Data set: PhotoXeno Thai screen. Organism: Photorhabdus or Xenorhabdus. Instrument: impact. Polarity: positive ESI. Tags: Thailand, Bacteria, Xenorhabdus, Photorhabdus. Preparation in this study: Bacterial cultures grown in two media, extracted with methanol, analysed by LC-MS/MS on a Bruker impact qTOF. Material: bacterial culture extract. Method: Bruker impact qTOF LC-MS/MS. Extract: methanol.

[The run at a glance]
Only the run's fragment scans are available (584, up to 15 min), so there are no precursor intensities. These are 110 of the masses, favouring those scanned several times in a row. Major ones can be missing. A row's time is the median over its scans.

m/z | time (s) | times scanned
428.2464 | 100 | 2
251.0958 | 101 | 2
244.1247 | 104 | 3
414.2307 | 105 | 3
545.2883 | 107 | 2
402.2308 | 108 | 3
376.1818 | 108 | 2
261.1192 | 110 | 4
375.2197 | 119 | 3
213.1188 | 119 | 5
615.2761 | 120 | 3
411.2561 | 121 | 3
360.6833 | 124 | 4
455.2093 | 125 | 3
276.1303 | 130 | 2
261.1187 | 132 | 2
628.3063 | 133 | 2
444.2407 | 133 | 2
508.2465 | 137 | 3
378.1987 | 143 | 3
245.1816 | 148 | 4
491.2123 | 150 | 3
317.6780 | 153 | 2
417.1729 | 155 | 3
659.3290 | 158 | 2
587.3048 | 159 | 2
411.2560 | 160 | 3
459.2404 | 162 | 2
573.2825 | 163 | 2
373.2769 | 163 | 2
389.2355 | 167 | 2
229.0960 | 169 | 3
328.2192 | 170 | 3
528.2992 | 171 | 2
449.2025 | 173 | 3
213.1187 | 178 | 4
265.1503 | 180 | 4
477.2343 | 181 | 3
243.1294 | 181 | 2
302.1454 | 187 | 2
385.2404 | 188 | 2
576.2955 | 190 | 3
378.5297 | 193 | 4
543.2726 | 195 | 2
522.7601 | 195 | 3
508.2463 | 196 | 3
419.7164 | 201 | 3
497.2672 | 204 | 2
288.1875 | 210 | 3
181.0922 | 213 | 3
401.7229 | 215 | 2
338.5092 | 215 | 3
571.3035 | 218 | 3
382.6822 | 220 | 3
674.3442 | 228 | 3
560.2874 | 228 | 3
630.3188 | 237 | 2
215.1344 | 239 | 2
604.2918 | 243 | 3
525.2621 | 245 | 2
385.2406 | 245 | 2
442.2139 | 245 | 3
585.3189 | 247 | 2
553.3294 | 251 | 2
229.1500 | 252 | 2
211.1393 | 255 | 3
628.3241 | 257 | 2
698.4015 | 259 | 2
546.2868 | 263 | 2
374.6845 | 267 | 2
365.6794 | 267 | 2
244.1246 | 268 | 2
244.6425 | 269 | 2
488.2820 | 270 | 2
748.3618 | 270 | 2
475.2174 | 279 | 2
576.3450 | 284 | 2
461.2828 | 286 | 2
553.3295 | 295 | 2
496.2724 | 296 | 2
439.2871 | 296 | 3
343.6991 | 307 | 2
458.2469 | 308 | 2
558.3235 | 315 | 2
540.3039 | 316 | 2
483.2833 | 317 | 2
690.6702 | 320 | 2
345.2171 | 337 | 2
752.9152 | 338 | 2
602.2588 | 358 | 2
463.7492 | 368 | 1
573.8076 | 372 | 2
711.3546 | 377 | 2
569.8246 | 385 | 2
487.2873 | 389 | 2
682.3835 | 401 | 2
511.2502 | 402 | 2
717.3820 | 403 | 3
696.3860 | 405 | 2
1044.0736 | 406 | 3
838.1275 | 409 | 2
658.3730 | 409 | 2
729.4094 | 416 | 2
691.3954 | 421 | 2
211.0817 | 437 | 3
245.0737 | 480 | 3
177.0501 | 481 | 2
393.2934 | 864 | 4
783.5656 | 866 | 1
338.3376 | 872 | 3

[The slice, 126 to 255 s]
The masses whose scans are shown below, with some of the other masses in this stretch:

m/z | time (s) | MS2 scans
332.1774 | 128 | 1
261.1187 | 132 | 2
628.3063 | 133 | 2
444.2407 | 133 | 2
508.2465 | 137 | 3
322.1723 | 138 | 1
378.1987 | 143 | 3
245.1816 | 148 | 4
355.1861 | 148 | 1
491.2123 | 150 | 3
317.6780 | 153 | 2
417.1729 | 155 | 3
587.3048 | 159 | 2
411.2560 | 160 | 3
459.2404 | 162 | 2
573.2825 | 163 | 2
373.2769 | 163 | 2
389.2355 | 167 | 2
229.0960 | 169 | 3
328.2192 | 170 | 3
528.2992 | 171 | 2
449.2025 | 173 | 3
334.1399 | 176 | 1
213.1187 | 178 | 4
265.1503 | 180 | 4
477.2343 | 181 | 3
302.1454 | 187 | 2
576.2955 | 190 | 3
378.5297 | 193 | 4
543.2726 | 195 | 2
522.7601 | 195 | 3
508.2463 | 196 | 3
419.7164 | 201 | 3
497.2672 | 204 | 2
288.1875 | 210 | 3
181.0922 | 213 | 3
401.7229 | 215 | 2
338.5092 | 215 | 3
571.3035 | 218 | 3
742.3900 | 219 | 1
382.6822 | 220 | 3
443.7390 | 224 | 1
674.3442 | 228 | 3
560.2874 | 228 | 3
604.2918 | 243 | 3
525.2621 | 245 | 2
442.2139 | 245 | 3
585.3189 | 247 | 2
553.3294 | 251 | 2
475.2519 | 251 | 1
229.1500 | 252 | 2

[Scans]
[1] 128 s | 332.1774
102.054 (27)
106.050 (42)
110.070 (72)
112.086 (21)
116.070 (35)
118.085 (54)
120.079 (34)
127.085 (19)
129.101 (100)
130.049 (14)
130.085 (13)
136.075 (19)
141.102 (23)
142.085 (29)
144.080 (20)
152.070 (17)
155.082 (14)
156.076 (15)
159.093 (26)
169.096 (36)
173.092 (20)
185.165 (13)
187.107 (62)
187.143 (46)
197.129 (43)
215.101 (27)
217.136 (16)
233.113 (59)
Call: C14H26N3O6+; most likely C14H25N3O6 as [M+H]+. No structure assigned. Confidence 0.90.
Chance of each structure for C14H25N3O6 [M+H]+:
- Asp-Val-Val, CC(C)C(NC(=O)C(NC(=O)C(N)CC(=O)O)C(C)C)C(=O)O, p=10%
- other, p=90%
Fragment ions:
- m/z 102.054 C4H8NO2+
- m/z 106.050 C3H8NO3+
- m/z 110.070 C5H8N3+
- m/z 112.086 C5H10N3+
- m/z 116.070 C5H10NO2+
- m/z 118.085 C5H12NO2+
- m/z 127.085 C6H11N2O+
- m/z 130.049 C5H8NO3+
- m/z 130.085 C6H12NO2+
- m/z 136.075 C8H10NO+
- m/z 141.102 C7H13N2O+
- m/z 142.085 C7H12NO2+
- m/z 144.080 C10H10N+
- m/z 152.070 C8H10NO2+
- m/z 155.082 C7H11N2O2+
- m/z 156.076 C6H10N3O2+
- m/z 159.093 C10H11N2+
- m/z 169.096 C8H13N2O2+
- m/z 173.092 C7H13N2O3+
- m/z 185.165 C10H21N2O+
- m/z 187.107 C8H15N2O3+
- m/z 187.143 C9H19N2O2+
- m/z 197.129 C10H17N2O2+
- m/z 215.101 C9H15N2O4+
- m/z 233.113 C9H17N2O5+ (C5H9NO lost)

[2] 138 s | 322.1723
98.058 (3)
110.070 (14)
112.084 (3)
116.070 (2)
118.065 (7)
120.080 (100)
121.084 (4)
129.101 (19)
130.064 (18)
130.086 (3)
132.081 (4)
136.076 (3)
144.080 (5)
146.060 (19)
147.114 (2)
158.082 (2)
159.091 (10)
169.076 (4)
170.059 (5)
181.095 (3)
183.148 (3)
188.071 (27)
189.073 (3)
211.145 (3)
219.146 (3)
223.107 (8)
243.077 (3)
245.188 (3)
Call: No confident formula. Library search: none. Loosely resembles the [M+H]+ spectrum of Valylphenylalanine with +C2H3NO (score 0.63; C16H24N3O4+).

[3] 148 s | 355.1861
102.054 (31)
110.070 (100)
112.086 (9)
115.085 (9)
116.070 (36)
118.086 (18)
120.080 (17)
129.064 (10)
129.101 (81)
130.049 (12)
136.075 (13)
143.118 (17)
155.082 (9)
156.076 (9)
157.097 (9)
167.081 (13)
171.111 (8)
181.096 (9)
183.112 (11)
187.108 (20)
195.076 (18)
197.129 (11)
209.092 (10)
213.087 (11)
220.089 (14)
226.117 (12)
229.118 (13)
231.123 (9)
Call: Fragments with one fitting formula: 118.086 C5H12NO2+, 116.070 C5H10NO2+, 115.085 C5H11N2O+, 102.054 C4H8NO2+. No confident formula. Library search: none.

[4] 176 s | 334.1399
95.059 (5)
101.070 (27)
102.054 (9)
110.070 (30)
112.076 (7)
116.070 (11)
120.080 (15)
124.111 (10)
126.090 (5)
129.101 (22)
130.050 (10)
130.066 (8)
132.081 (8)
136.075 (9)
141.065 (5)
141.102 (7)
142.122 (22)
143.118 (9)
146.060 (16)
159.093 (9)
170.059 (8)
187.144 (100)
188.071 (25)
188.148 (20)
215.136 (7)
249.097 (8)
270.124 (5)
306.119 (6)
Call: Fragments with one fitting formula: 116.070 C5H10NO2+, 102.054 C4H8NO2+, 101.070 C4H9N2O+. No confident formula. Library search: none.

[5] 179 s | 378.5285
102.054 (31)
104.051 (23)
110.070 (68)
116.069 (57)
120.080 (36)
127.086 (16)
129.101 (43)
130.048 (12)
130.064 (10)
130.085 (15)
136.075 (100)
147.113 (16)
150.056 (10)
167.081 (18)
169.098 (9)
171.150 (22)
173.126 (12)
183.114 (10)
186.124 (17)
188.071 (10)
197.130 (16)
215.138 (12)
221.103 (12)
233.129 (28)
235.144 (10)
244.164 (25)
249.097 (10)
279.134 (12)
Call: Fragments with one fitting formula: 116.069 C5H10NO2+, 102.054 C4H8NO2+. No confident formula. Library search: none.

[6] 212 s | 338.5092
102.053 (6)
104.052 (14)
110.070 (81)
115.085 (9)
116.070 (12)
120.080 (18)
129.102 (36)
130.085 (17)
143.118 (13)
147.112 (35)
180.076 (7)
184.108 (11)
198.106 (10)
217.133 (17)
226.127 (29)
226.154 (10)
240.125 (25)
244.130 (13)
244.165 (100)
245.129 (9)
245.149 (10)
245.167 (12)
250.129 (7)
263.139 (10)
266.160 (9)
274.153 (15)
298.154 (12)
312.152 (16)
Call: Fragments with one fitting formula: 116.070 C5H10NO2+, 115.085 C5H11N2O+, 102.053 C4H8NO2+. No confident formula. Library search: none.

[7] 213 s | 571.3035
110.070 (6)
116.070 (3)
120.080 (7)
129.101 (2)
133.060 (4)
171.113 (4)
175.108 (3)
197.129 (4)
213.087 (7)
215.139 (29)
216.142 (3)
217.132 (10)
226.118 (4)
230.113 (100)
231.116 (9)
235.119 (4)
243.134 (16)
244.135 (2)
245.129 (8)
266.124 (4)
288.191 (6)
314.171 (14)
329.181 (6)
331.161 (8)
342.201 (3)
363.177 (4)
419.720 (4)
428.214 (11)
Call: Tentatively CCC(C)C(NC(=O)C(N)CCC(=O)O)C(=O)NC(C(=O)N1CCCC1C(=O)NC(CC(N)=O)C(=O)O)C(C)C or a related isomer (C25H42N6O9, [M+H]+). Confidence 0.51.
Chance of each structure for C25H42N6O9 [M+H]+:
- CCC(C)C(NC(=O)C(N)CCC(=O)O)C(=O)NC(C(=O)N1CCCC1C(=O)NC(CC(N)=O)C(=O)O)C(C)C, p=13%
- other, p=87%
Fragment ions:
- m/z 110.070 C5H8N3+
- m/z 133.060 C4H9N2O3+
- m/z 217.132 C13H17N2O+
- m/z 230.113 C9H16N3O4+

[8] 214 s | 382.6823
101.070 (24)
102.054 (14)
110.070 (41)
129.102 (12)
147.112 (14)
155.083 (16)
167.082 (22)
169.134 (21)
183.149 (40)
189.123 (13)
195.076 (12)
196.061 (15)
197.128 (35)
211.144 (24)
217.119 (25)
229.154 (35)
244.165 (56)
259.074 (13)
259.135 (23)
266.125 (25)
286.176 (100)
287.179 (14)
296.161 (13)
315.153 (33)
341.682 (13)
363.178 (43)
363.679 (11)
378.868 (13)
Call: Fragments with one fitting formula: 102.054 C4H8NO2+, 101.070 C4H9N2O+. No confident formula. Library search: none.

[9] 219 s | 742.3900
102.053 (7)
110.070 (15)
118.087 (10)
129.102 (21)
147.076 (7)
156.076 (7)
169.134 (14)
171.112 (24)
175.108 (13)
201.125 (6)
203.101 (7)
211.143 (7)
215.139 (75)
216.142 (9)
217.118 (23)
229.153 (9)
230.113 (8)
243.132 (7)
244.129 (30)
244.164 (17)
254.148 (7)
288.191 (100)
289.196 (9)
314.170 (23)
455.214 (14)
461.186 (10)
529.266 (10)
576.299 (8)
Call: Fragments with one fitting formula: 118.087 C5H12NO2+, 102.053 C4H8NO2+. No confident formula. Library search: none.

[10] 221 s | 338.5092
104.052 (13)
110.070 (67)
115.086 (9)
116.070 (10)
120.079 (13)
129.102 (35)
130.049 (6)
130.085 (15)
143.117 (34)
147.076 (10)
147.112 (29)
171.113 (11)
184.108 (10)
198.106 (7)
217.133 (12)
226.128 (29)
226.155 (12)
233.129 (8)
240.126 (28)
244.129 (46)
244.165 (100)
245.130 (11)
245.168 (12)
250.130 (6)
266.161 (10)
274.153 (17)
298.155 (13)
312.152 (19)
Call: Fragments with one fitting formula: 116.070 C5H10NO2+, 115.086 C5H11N2O+. No confident formula. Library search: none.

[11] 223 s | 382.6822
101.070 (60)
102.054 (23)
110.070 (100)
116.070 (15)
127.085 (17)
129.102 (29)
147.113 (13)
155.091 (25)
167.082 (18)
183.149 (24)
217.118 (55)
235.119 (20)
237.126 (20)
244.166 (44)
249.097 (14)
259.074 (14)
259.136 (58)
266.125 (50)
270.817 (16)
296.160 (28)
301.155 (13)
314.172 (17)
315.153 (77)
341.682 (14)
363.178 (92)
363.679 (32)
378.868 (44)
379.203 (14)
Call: Fragments with one fitting formula: 116.070 C5H10NO2+, 102.054 C4H8NO2+, 101.070 C4H9N2O+. No confident formula. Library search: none.

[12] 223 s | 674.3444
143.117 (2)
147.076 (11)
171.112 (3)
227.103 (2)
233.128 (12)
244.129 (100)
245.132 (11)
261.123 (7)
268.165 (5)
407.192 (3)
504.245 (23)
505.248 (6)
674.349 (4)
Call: Tentatively CC(N)C(=O)NC(C(=O)N1CCCC1C(=O)NC(Cc1ccc(O)cc1)C(=O)N1CCCC1C(=O)NC(CCC(N)=O)C(=O)O)C(C)C or a related isomer (C32H47N7O9, [M+H]+). Confidence 0.51.
Fragment ions:
- m/z 147.076 C5H11N2O3+
- m/z 233.128 C13H17N2O2+
- m/z 674.349 precursor

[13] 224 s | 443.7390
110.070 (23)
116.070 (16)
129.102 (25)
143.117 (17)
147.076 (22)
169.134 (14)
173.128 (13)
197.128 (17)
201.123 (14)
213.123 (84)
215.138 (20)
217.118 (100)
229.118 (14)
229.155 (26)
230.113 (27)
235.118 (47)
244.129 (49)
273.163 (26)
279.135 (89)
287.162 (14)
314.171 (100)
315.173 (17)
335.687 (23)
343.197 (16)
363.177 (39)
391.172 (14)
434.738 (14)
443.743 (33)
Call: Fragments with one fitting formula: 116.070 C5H10NO2+. No confident formula. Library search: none.

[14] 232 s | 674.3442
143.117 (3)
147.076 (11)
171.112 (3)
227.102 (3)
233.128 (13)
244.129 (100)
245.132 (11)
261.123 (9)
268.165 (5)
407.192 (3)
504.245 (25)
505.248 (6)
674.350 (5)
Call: Tentatively CC(N)C(=O)NC(C(=O)N1CCCC1C(=O)NC(Cc1ccc(O)cc1)C(=O)N1CCCC1C(=O)NC(CCC(N)=O)C(=O)O)C(C)C or a related isomer (C32H47N7O9, [M+H]+). Confidence 0.51.
Fragment ions:
- m/z 147.076 C5H11N2O3+
- m/z 674.350 precursor

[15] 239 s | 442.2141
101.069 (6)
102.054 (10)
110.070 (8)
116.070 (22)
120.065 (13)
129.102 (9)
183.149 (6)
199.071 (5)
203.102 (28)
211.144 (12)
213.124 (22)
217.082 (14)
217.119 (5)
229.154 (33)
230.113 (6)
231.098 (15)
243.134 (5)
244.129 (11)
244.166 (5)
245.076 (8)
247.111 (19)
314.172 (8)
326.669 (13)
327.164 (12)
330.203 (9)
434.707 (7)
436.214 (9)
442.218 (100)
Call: Fragments with one fitting formula: 116.070 C5H10NO2+, 102.054 C4H8NO2+, 101.069 C4H9N2O+. Candidate ion formulas, none certain: C24H32N3O3S+ 0.19. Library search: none.

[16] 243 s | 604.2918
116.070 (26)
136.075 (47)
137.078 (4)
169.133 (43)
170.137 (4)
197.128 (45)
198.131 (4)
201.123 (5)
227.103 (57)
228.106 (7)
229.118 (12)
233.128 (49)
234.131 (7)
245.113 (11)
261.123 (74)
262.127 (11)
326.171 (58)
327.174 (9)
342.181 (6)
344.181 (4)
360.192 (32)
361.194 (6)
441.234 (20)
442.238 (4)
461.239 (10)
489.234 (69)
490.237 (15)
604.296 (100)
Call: [M+H]+ of C29H41N5O9; probably beta-casochemotide-1, CC(C)C(NC(=O)C1CCCN1C(=O)C(N)Cc1ccc(O)cc1)C(=O)NC(CCC(=O)O)C(=O)N1CCCC1C(=O)O or a near isomer. Confidence 0.74. Likely class: Polypeptides.
Fragment ions:
- m/z 116.070 C5H10NO2+
- m/z 136.075 C8H10NO+
- m/z 169.133 C9H17N2O+
- m/z 197.128 C10H17N2O2+
- m/z 201.123 C9H17N2O3+
- m/z 227.103 C10H15N2O4+
- m/z 229.118 C10H17N2O4+
- m/z 233.128 C13H17N2O2+
- m/z 489.234 C24H33N4O7+
- m/z 604.296 precursor

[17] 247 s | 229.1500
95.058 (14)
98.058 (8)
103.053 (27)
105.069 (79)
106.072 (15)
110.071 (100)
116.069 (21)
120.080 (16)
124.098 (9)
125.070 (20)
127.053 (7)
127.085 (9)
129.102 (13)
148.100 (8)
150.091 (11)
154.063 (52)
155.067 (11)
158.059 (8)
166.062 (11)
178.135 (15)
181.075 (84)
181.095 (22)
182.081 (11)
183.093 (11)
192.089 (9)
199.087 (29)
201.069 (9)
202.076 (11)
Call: No confident formula. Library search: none.

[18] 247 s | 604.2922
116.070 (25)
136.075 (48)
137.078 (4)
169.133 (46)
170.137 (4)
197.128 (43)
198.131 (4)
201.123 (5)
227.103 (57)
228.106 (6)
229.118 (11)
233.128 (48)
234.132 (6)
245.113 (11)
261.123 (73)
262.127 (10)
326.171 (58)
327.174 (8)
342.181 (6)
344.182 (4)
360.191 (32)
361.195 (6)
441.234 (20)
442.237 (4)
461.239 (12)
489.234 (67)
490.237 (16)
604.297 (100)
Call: [M+H]+ of C29H41N5O9; probably beta-casochemotide-1, CC(C)C(NC(=O)C1CCCN1C(=O)C(N)Cc1ccc(O)cc1)C(=O)NC(CCC(=O)O)C(=O)N1CCCC1C(=O)O or a near isomer. Confidence 0.74. Likely class: Polypeptides.
Fragment ions:
- m/z 116.070 C5H10NO2+
- m/z 136.075 C8H10NO+
- m/z 169.133 C9H17N2O+
- m/z 197.128 C10H17N2O2+
- m/z 201.123 C9H17N2O3+
- m/z 227.103 C10H15N2O4+
- m/z 229.118 C10H17N2O4+
- m/z 233.128 C13H17N2O2+
- m/z 489.234 C24H33N4O7+
- m/z 604.297 precursor

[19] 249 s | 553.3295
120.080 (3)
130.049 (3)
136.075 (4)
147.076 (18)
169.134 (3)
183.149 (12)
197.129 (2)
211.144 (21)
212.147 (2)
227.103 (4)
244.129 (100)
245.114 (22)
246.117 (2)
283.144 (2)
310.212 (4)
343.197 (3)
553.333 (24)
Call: Tentatively CC(C)CC(N)C(=O)N1CCCC1C(=O)NC(C(=O)N1CCCC1C(=O)NC(CCC(N)=O)C(=O)O)C(C)C or a related isomer (C26H44N6O7, [M+H]+). Confidence 0.58.
Fragment ions:
- m/z 147.076 C5H11N2O3+
- m/z 211.144 C11H19N2O2+
- m/z 553.333 precursor

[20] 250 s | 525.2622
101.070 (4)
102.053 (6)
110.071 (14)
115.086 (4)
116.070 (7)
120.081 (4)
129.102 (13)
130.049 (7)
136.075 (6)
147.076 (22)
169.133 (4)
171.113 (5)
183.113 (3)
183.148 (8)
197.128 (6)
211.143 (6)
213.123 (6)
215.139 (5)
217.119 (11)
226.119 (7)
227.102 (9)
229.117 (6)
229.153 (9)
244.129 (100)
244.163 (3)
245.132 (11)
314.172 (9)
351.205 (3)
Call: Best ion formula, uncertain: C23H37N6O8+. Confidence 0.53.
Fragment ions:
- m/z 102.053 C4H8NO2+
- m/z 110.071 C5H8N3+
- m/z 115.086 C5H11N2O+
- m/z 116.070 C5H10NO2+
- m/z 130.049 C5H8NO3+
- m/z 136.075 C8H10NO+
- m/z 147.076 C5H11N2O3+
- m/z 169.133 C9H17N2O+
- m/z 171.113 C8H15N2O2+
- m/z 197.128 C10H17N2O2+
- m/z 211.143 C11H19N2O2+
- m/z 213.123 C10H17N2O3+

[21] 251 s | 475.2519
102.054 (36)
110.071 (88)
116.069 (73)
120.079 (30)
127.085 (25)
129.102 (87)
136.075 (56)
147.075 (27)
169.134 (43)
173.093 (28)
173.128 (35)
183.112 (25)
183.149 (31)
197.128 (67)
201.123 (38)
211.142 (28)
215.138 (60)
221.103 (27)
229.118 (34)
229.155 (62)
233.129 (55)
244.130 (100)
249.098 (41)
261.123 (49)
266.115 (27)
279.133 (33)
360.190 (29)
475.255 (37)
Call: C24H35N4O6+; most likely C24H34N4O6 as [M+H]+. No structure assigned. Confidence 0.92. Likely class: Polypeptides. This scan alone may not settle the call.
Chance of each structure for C24H34N4O6 [M+H]+:
- CC(C)C(N)C(=O)N1CCCC1C(=O)NC(Cc1ccc(O)cc1)C(=O)N1CCCC1C(=O)O (in silico), p=17%
- other, p=83%
Fragment ions:
- m/z 102.054 C4H8NO2+
- m/z 110.071 C5H8N3+
- m/z 116.069 C5H10NO2+
- m/z 127.085 C6H11N2O+
- m/z 136.075 C8H10NO+
- m/z 147.075 C5H11N2O3+
- m/z 169.134 C9H17N2O+
- m/z 173.128 C8H17N2O2+
- m/z 183.112 C9H15N2O2+
- m/z 197.128 C10H17N2O2+
- m/z 201.123 C9H17N2O3+
- m/z 211.142 C11H19N2O2+
- m/z 229.118 C10H17N2O4+
- m/z 360.190 C19H26N3O4+
- m/z 475.255 precursor

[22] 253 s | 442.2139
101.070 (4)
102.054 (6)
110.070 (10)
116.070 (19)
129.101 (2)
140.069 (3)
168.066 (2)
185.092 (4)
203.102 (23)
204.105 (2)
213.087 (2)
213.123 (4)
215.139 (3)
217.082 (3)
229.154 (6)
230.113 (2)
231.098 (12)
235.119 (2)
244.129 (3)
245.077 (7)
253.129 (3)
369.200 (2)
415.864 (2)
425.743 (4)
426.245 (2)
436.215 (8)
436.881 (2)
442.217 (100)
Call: Fragments with one fitting formula: 116.070 C5H10NO2+, 102.054 C4H8NO2+, 101.070 C4H9N2O+. Candidate ion formulas, none certain: C24H32N3O3S+ 0.18. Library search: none.

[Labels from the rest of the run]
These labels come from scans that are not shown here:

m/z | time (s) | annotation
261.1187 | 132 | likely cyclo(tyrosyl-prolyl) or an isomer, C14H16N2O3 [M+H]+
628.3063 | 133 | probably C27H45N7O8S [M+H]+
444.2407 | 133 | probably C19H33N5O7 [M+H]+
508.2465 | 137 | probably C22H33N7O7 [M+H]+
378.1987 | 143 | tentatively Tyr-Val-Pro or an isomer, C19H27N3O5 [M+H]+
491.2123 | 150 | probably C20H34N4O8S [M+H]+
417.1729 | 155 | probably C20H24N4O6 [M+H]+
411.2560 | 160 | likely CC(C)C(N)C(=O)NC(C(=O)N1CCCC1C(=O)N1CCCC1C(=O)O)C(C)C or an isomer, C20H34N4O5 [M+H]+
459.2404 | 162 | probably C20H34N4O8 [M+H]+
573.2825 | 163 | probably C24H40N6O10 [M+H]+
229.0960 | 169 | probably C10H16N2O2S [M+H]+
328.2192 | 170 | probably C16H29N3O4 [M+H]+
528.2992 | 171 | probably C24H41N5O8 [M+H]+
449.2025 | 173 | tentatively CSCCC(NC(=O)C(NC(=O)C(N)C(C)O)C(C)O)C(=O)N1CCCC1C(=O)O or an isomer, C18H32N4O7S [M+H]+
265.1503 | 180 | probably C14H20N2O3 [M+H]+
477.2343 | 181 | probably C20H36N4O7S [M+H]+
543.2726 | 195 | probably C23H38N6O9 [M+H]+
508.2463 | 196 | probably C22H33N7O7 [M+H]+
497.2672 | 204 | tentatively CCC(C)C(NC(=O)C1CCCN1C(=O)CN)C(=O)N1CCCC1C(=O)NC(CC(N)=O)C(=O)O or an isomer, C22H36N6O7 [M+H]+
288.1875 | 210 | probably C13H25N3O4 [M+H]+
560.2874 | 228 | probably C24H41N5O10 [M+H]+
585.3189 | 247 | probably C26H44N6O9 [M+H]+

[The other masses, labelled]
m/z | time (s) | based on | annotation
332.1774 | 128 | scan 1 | probably C14H25N3O6 [M+H]+
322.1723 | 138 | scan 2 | unknown
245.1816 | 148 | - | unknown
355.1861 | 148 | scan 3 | unknown
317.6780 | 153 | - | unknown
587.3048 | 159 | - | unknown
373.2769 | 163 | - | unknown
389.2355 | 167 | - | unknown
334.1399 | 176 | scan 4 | unknown
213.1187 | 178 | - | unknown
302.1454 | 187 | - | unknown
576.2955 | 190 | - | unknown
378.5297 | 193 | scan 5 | unknown
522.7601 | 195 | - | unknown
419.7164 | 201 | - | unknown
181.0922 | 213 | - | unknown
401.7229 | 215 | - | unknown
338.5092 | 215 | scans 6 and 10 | unknown
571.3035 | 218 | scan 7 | tentatively CCC(C)C(NC(=O)C(N)CCC(=O)O)C(=O)NC(C(=O)N1CCCC1C(=O)NC(CC(N)=O)C(=O)O)C(C)C or an isomer, C25H42N6O9 [M+H]+
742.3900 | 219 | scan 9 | unknown
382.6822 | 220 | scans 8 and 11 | unknown
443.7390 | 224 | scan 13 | unknown
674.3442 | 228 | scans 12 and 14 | tentatively CC(N)C(=O)NC(C(=O)N1CCCC1C(=O)NC(Cc1ccc(O)cc1)C(=O)N1CCCC1C(=O)NC(CCC(N)=O)C(=O)O)C(C)C or an isomer, C32H47N7O9 [M+H]+
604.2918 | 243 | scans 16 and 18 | likely beta-casochemotide-1 or an isomer, C29H41N5O9 [M+H]+
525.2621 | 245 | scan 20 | tentatively C23H37N6O8+
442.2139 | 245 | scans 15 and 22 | unknown
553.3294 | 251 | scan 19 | tentatively CC(C)CC(N)C(=O)N1CCCC1C(=O)NC(C(=O)N1CCCC1C(=O)NC(CCC(N)=O)C(=O)O)C(C)C or an isomer, C26H44N6O7 [M+H]+
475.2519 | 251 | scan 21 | probably C24H34N4O6 [M+H]+
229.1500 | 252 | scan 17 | unknown